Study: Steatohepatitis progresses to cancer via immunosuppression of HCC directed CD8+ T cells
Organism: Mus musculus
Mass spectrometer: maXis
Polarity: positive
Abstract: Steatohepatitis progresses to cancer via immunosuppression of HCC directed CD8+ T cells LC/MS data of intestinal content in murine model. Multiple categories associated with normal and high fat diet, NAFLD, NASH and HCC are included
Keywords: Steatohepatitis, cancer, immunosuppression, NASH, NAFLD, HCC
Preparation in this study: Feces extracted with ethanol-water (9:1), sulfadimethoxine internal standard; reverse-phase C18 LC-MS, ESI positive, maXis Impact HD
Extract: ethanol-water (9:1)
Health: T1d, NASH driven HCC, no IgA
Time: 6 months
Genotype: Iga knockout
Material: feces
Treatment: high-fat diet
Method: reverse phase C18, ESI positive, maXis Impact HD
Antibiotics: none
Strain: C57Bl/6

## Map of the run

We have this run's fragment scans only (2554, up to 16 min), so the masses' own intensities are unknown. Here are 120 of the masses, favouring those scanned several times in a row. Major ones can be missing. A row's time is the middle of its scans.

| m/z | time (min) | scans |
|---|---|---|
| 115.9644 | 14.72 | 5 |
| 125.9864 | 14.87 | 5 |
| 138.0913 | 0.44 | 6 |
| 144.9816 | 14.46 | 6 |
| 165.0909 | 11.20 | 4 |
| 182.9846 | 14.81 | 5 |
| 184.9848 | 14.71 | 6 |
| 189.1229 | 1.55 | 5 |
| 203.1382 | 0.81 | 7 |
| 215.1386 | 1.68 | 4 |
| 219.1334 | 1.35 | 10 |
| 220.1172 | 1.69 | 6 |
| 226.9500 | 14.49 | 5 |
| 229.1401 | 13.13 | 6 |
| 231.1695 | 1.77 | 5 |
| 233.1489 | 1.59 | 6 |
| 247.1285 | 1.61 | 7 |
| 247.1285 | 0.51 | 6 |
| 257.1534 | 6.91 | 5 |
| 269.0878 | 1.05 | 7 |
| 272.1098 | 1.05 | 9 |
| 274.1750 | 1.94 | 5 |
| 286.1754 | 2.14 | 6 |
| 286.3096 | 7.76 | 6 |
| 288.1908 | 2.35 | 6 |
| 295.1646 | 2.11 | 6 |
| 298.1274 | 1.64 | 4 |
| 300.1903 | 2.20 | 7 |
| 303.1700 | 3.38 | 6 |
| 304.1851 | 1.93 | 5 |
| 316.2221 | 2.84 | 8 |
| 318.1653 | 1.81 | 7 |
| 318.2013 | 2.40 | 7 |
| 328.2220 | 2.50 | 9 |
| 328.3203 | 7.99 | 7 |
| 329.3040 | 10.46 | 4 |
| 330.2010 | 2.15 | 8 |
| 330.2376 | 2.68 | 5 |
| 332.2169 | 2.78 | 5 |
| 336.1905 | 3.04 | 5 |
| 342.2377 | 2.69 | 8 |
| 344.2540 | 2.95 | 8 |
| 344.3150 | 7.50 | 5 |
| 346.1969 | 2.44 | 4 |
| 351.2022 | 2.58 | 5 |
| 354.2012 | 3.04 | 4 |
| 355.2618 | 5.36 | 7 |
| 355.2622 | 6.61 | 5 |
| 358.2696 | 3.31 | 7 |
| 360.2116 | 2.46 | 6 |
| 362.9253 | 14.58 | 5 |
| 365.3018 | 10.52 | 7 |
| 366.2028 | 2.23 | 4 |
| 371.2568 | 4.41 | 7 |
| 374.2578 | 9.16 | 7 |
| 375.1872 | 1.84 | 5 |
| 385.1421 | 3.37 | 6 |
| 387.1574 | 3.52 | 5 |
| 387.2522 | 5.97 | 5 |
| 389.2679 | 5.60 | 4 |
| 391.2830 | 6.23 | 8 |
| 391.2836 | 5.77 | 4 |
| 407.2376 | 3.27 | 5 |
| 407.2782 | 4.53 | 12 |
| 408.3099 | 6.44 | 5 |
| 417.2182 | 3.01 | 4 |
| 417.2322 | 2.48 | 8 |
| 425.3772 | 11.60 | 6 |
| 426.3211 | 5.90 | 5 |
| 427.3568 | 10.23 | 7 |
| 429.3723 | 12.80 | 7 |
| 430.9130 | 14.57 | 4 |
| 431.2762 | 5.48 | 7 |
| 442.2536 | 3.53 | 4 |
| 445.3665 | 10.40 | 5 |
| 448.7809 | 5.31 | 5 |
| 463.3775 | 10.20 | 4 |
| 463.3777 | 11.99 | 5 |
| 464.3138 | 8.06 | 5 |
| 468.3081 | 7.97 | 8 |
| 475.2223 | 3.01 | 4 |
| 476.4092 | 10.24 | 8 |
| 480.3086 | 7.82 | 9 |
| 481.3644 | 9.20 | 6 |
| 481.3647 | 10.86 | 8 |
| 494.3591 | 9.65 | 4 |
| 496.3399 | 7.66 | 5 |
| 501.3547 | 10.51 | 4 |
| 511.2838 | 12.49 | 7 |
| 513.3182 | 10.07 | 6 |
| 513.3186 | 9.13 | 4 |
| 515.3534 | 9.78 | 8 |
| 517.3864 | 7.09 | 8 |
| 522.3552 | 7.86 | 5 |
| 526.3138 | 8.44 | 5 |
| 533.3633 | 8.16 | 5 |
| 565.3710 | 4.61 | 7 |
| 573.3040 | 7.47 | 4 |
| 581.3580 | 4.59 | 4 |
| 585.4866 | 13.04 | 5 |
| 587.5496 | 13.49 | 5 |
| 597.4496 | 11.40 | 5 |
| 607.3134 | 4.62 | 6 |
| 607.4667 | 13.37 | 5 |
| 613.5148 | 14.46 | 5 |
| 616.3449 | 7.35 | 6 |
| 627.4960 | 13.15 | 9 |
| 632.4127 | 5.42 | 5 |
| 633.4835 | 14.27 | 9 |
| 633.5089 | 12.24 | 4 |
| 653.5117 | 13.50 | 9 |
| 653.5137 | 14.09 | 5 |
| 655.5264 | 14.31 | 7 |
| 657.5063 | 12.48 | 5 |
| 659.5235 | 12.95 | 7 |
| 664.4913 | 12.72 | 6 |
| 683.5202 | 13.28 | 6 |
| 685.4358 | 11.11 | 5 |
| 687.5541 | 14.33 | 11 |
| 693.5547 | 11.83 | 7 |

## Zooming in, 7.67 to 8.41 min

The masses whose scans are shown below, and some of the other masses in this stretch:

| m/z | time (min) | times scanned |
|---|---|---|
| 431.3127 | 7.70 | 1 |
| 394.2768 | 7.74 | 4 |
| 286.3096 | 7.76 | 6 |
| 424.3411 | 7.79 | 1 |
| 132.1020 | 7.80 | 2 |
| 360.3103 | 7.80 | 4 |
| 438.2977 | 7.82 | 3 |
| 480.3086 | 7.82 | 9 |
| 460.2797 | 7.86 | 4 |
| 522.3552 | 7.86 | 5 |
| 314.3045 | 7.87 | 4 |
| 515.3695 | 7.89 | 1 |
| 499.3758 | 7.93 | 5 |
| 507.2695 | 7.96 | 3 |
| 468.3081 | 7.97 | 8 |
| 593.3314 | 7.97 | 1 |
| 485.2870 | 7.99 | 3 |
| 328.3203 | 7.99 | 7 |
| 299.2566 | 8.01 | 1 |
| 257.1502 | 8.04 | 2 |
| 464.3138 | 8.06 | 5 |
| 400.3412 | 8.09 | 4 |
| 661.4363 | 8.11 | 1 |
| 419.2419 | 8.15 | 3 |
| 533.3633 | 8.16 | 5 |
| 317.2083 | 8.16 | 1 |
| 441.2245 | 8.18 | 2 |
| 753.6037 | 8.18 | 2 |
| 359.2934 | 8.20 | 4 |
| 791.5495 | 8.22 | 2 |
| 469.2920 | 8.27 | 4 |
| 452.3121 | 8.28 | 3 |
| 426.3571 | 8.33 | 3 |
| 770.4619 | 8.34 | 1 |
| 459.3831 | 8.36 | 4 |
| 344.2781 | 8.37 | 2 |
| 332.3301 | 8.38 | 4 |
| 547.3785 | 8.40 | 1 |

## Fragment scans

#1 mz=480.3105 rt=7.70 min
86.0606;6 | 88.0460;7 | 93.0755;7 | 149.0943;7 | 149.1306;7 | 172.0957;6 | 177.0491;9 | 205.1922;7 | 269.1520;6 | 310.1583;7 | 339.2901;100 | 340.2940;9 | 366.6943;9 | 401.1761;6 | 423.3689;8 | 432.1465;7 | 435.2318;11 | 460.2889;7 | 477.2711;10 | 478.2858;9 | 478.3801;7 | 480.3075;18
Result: Ion formula C23H47NO7P+; adduct and structure open. Likely class: Glycerophospholipids. A better scan would help confirm this.
Assigned peaks:
480.3075 precursor
339.2901 C21H39O3+
269.1520 C11H26O5P+
86.0606 C4H8NO+

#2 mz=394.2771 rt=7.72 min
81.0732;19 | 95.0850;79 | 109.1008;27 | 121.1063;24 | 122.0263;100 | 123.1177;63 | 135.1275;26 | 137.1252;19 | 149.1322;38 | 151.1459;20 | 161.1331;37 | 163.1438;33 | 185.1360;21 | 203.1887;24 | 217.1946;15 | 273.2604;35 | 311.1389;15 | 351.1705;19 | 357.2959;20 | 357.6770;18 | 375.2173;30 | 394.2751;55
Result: Ion C23H40NO2S+, likely [M+H]+ of C23H39NO2S; structure open. Likely class: Prenol lipids. A better scan would help confirm this.
Candidates for C23H39NO2S [M+H]+, with the chance of each:
S-geranylgeranyl-cysteine, CC(C)=CCCC(C)=CCCC(C)=CCCC(C)=CCSCC(N)C(=O)O, p=9%
CC(C)=CCCC(C)=CCCC(C)=CCCC(C)=CCNC(CS)C(=O)O, p=5%
other, p=86%
Assigned peaks:
394.2751 precursor
273.2604 C17H37S+
217.1946 C16H25+
185.1360 C11H21S+
161.1331 C12H17+
149.1322 C11H17+
123.1177 C9H15+
122.0263 C3H8NO2S+
109.1008 C8H13+
95.0850 C7H11+

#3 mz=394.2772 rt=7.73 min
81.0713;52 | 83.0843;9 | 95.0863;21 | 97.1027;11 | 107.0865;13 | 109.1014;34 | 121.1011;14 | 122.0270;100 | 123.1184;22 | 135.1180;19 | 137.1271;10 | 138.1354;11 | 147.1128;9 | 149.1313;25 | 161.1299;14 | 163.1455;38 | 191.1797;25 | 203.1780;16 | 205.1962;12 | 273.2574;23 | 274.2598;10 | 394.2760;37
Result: Ion C23H40NO2S+, likely [M+H]+ of C23H39NO2S; structure open. Likely class: Prenol lipids. A better scan would help confirm this.
Candidates for C23H39NO2S [M+H]+, with the chance of each:
S-geranylgeranyl-cysteine, CC(C)=CCCC(C)=CCCC(C)=CCCC(C)=CCSCC(N)C(=O)O, p=9%
CC(C)=CCCC(C)=CCCC(C)=CCCC(C)=CCNC(CS)C(=O)O, p=5%
other, p=86%
Assigned peaks:
394.2760 precursor
273.2574 C20H33+
205.1962 C15H25+
191.1797 C14H23+
122.0270 C3H8NO2S+
121.1011 C9H13+
109.1014 C8H13+
107.0865 C8H11+
95.0863 C7H11+

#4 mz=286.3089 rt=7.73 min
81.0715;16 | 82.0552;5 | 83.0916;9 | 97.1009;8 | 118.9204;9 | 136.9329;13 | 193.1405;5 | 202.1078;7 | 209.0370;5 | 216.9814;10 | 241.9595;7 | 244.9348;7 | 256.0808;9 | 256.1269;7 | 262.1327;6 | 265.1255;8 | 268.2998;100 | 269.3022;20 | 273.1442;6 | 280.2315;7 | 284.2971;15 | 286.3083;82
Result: Neutral losses: H2O to 268.2998. Tentative formulas, best first: C18H40NO+, score 0.40.

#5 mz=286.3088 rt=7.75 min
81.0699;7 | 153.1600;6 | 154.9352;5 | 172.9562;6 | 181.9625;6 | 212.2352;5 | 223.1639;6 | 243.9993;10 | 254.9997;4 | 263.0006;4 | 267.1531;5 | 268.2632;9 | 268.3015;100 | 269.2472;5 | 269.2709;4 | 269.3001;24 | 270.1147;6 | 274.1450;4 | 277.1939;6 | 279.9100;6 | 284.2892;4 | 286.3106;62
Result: A weak lead: SPB 18:0;O, C18H39NO, [M+H]+.
Assigned peaks:
286.3106 precursor
268.3015 C18H38N+ loss of H2O
81.0699 C6H9+

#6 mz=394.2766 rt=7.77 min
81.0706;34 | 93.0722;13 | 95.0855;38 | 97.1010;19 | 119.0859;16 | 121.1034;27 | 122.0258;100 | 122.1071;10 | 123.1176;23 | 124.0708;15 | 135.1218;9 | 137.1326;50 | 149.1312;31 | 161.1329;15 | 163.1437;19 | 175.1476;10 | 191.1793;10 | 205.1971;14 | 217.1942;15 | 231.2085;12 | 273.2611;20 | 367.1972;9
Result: Tentative composition C23H40NO2S+. Likely class: Prenol lipids.
Assigned peaks:
273.2611 C17H37S+
217.1942 C16H25+
191.1793 C14H23+
175.1476 C13H19+
161.1329 C12H17+
137.1326 C10H17+
123.1176 C9H15+
119.0859 C9H11+
97.1010 C7H13+
95.0855 C7H11+
81.0706 C6H9+

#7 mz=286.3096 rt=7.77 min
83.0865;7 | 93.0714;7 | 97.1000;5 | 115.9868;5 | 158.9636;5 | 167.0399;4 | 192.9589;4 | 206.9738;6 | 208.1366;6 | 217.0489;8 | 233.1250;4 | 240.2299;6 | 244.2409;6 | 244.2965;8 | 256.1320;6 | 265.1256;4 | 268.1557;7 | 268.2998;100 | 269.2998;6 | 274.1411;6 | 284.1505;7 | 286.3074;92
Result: Neutral losses: H2O to 268.2998. Tentative formulas, best first: C18H40NO+, score 0.29.

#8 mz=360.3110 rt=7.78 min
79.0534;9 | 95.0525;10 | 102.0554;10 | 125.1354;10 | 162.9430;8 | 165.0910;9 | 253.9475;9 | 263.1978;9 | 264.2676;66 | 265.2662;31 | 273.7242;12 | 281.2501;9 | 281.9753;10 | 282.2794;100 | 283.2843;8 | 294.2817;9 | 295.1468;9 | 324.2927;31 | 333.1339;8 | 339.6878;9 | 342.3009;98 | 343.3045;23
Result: Ion C20H42NO4+, likely [M+H]+ of C20H41NO4; structure open.
Assigned peaks:
342.3009 C20H40NO3+ loss of H2O
282.2794 C18H36NO+ loss of C2H6O3
264.2676 C18H34N+
165.0910 C10H13O2+
102.0554 C4H8NO2+
79.0534 C6H7+

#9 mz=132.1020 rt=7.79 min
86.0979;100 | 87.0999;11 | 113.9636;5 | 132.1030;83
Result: Tentative composition C6H14NO2+. A better scan would help confirm this.

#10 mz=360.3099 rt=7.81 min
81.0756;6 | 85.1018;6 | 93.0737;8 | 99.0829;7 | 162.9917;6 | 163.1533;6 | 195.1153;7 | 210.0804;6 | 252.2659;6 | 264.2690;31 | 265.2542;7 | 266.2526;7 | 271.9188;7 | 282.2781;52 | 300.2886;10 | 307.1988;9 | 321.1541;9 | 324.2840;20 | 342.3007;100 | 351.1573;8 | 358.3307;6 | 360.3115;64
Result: Ion C20H42NO4+, likely [M+H]+ of C20H41NO4; structure open.
Assigned peaks:
360.3115 precursor
342.3007 C20H40NO3+ loss of H2O
300.2886 C18H38NO2+ loss of C2H4O2
282.2781 C18H36NO+ loss of C2H6O3
265.2542 C18H33O+
264.2690 C18H34N+
85.1018 C6H13+

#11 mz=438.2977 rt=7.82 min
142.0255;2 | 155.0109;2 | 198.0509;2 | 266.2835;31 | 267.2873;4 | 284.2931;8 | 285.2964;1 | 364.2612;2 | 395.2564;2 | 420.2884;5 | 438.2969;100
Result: [M+H]+ of C21H44NO6P. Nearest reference: LPE O-16:1; the fit is partial. Belongs to ether lysophosphatidylethanolamine.
Assigned peaks:
438.2969 precursor
420.2884 C21H43NO5P+ loss of H2O
364.2612 C18H39NO4P+ loss of C3H6O2
266.2835 C18H36N+
155.0109 C3H8O5P+
142.0255 C2H9NO4P+

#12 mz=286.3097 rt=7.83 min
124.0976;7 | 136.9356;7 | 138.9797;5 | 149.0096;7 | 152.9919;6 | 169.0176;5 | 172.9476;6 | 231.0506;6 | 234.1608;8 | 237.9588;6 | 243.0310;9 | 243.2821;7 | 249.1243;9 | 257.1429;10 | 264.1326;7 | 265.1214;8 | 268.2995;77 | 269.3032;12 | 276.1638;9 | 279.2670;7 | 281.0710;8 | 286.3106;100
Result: A weak lead: SPB 18:0;O, C18H39NO, [M+H]+.
Assigned peaks:
286.3106 precursor
268.2995 C18H38N+ loss of H2O

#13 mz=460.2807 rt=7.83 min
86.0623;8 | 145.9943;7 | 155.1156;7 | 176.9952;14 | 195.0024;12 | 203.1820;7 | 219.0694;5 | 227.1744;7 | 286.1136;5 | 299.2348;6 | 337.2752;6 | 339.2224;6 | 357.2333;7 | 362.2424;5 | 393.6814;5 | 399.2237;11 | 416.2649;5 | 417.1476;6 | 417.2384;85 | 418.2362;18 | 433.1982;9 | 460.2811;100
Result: Appears at about the same time as scan 11, and the two masses fit one molecule, C21H44NO6P, as [M+H]+ there and [M+Na]+ here. A weak lead: LPE O-16:1, C21H44NO6P, [M+Na]+. A better scan would help confirm this.
Assigned peaks:
460.2811 precursor
417.2384 C19H39NaO6P+ loss of C2H5N
362.2424 C16H38NNaO4P+ loss of C5H6O2
195.0024 C3H9NaO6P+

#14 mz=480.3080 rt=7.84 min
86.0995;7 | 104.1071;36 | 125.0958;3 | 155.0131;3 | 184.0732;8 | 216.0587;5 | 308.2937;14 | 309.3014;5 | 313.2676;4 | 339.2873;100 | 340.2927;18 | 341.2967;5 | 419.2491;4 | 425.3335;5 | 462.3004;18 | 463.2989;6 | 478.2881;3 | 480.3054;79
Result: Ion formula C23H47NO7P+; adduct and structure open. A better scan would help confirm this.

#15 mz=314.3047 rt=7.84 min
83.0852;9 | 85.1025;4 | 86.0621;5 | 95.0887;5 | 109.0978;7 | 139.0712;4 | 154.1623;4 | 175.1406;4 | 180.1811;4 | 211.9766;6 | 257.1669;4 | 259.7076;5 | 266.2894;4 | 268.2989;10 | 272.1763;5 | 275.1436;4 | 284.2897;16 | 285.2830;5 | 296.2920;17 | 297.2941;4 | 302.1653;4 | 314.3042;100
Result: Ion C19H40NO2+, likely [M+H]+ of C19H39NO2; structure open.

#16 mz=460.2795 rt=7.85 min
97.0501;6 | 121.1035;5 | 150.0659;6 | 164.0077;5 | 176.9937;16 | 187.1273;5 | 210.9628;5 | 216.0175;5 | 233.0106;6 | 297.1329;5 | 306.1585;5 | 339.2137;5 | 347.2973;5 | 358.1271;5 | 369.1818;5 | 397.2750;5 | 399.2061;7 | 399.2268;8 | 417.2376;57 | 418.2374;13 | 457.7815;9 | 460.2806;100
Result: Elutes with scan 11, and the two masses fit one molecule, C21H44NO6P, as [M+H]+ there and [M+Na]+ here. A weak lead: LPE O-16:1, C21H44NO6P, [M+Na]+.
Assigned peaks:
460.2806 precursor
417.2376 C19H39NaO6P+ loss of C2H5N
399.2268 C19H37NaO5P+ loss of C2H7NO
164.0077 C2H8NNaO4P+

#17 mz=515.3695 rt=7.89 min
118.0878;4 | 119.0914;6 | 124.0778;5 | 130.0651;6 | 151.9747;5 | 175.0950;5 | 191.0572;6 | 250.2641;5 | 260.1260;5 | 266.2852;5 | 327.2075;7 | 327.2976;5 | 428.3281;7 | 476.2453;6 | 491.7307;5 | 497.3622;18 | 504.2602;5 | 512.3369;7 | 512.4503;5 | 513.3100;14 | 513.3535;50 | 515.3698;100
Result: Neutral losses: H2O to 497.3622. Low-mass fragments fit 130.0651 C9H8N+.

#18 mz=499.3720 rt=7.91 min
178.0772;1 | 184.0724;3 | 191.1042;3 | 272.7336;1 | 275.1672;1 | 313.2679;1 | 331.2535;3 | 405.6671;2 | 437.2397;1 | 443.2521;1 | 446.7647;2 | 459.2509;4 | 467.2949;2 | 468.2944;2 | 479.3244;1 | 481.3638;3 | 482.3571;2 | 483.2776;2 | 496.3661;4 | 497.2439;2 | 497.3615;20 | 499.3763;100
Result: Tentative composition C30H52NaO4+. A better scan would help confirm this.

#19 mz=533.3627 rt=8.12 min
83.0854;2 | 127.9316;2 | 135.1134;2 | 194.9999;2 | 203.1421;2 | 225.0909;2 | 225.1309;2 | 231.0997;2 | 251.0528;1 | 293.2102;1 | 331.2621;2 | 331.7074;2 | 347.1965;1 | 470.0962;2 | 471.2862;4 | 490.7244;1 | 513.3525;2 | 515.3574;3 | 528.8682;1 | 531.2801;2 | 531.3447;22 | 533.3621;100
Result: Low-mass fragments fit 83.0854 C6H11+.

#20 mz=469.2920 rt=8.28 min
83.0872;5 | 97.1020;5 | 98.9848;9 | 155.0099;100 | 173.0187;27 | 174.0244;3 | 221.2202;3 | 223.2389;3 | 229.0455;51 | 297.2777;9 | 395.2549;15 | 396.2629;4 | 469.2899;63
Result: Lipid LPG O-16:1 (C22H45O8P, [M+H]+); chains and positions are not fixed.
Assigned peaks:
395.2549 C19H40O6P+ loss of C3H6O2
297.2777 C19H37O2+
155.0099 C3H8O5P+
98.9848 H4O4P+
97.1020 C7H13+

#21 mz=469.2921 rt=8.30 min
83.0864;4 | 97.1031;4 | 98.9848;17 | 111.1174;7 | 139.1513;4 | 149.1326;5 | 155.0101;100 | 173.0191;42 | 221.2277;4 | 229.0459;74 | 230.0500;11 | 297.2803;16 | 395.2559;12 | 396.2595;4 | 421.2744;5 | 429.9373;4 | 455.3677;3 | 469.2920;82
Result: Lipid LPG O-16:1 (C22H45O8P, [M+H]+); chains and positions are not fixed.
Assigned peaks:
469.2920 precursor
395.2559 C19H40O6P+ loss of C3H6O2
297.2803 C19H37O2+
229.0459 C6H14O7P+
221.2277 C16H29+
155.0101 C3H8O5P+
149.1326 C11H17+
111.1174 C8H15+
98.9848 H4O4P+

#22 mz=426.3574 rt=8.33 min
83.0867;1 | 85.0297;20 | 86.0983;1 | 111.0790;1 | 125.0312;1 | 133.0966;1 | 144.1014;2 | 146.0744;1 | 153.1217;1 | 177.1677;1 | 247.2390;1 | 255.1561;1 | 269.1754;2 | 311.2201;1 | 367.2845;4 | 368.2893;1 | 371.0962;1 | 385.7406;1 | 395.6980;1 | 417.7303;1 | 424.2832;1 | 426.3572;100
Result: CAR 18:1, C25H47NO4, [M+H]+; acylcarnitine by its class-specific fragments.
Assigned peaks:
426.3572 precursor
367.2845 C22H39O4+ loss of C3H9N
311.2201 C18H31O4+
269.1754 C15H25O4+
144.1014 C7H14NO2+

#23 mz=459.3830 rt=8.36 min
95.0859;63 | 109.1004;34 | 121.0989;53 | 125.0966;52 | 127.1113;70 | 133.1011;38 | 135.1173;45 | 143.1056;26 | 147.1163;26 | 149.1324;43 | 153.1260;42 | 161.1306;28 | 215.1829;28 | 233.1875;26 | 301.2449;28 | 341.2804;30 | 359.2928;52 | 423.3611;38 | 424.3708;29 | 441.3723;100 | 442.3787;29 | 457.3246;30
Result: Ion formula C30H51O3+; adduct and structure open.
Assigned peaks:
441.3723 C30H49O2+ loss of H2O
424.3708 C30H48O+•
423.3611 C30H47O+ loss of 2 H2O
359.2928 C24H39O2+
149.1324 C11H17+
147.1163 C11H15+
135.1173 C10H15+
133.1011 C10H13+
127.1113 C8H15O+
125.0966 C8H13O+
109.1004 C8H13+
95.0859 C7H11+

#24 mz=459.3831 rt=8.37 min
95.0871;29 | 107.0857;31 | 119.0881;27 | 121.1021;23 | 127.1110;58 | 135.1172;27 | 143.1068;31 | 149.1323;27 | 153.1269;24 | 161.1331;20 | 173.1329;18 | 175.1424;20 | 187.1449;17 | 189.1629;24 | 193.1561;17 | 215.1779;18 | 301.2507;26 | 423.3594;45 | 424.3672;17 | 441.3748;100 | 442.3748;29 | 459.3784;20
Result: Ion formula C30H51O3+; adduct and structure open.
Assigned peaks:
459.3784 precursor
441.3748 C30H49O2+ loss of H2O
189.1629 C14H21+
173.1329 C13H17+
161.1331 C12H17+
153.1269 C10H17O+
149.1323 C11H17+
143.1068 C8H15O2+
135.1172 C10H15+
127.1110 C8H15O+
121.1021 C9H13+
107.0857 C8H11+

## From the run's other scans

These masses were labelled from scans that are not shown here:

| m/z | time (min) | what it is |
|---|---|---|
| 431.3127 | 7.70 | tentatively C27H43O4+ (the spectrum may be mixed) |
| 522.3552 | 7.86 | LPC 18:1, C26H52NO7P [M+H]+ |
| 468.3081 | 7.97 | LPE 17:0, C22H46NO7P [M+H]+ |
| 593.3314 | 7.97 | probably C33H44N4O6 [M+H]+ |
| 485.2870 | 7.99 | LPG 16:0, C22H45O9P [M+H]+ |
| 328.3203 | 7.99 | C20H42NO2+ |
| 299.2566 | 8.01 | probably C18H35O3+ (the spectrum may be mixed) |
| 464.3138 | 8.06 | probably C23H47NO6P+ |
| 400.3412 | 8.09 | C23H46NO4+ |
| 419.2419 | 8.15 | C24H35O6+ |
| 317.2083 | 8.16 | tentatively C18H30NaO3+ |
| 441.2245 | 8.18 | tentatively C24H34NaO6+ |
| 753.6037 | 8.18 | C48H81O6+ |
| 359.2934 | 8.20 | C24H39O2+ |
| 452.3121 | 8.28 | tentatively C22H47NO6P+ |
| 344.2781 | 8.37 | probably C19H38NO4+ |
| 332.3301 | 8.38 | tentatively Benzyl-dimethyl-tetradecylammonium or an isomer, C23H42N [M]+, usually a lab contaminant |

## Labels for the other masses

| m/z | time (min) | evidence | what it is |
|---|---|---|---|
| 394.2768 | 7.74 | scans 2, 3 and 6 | probably C23H39NO2S [M+H]+ |
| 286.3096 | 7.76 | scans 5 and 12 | tentatively SPB 18:0;O, C18H39NO [M+H]+ |
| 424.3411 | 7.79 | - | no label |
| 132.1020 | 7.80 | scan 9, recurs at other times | tentatively C6H14NO2+ (perhaps background, or a peak's tail) |
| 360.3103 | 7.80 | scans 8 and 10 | probably C20H41NO4 [M+H]+ |
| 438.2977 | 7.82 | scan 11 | tentatively LPE O-16:1 or an isomer, C21H44NO6P [M+H]+ |
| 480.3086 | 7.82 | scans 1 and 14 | probably C23H47NO7P+ |
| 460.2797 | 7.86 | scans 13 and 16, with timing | probably [M+Na]+ of the molecule that gives 438.2977 (tentatively LPE O-16:1 or an isomer) |
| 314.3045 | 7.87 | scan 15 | probably C19H39NO2 [M+H]+ |
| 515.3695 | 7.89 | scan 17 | no label |
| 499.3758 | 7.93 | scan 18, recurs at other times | tentatively C30H52NaO4+ (perhaps background, or a peak's tail) |
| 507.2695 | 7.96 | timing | probably [M+Na]+ of the molecule that gives 485.2870 (LPG 16:0) |
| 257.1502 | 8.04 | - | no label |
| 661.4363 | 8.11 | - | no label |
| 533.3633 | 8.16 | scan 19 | no label |
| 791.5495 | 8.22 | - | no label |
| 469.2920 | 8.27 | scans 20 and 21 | LPG O-16:1, C22H45O8P [M+H]+ |
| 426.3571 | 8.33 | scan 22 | CAR 18:1, C25H47NO4 [M+H]+ |
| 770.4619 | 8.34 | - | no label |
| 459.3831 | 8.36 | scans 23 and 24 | C30H51O3+ |
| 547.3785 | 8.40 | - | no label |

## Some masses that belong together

- At 7.82 min, 2 masses probably come from one molecule, tentatively LPE O-16:1 or an isomer (C21H44NO6P): 438.2977 [M+H]+ and 460.2797 [M+Na]+.
- At 7.99 min, 2 masses probably come from one molecule, LPG 16:0 (C22H45O9P): 485.2870 [M+H]+ and 507.2695 [M+Na]+.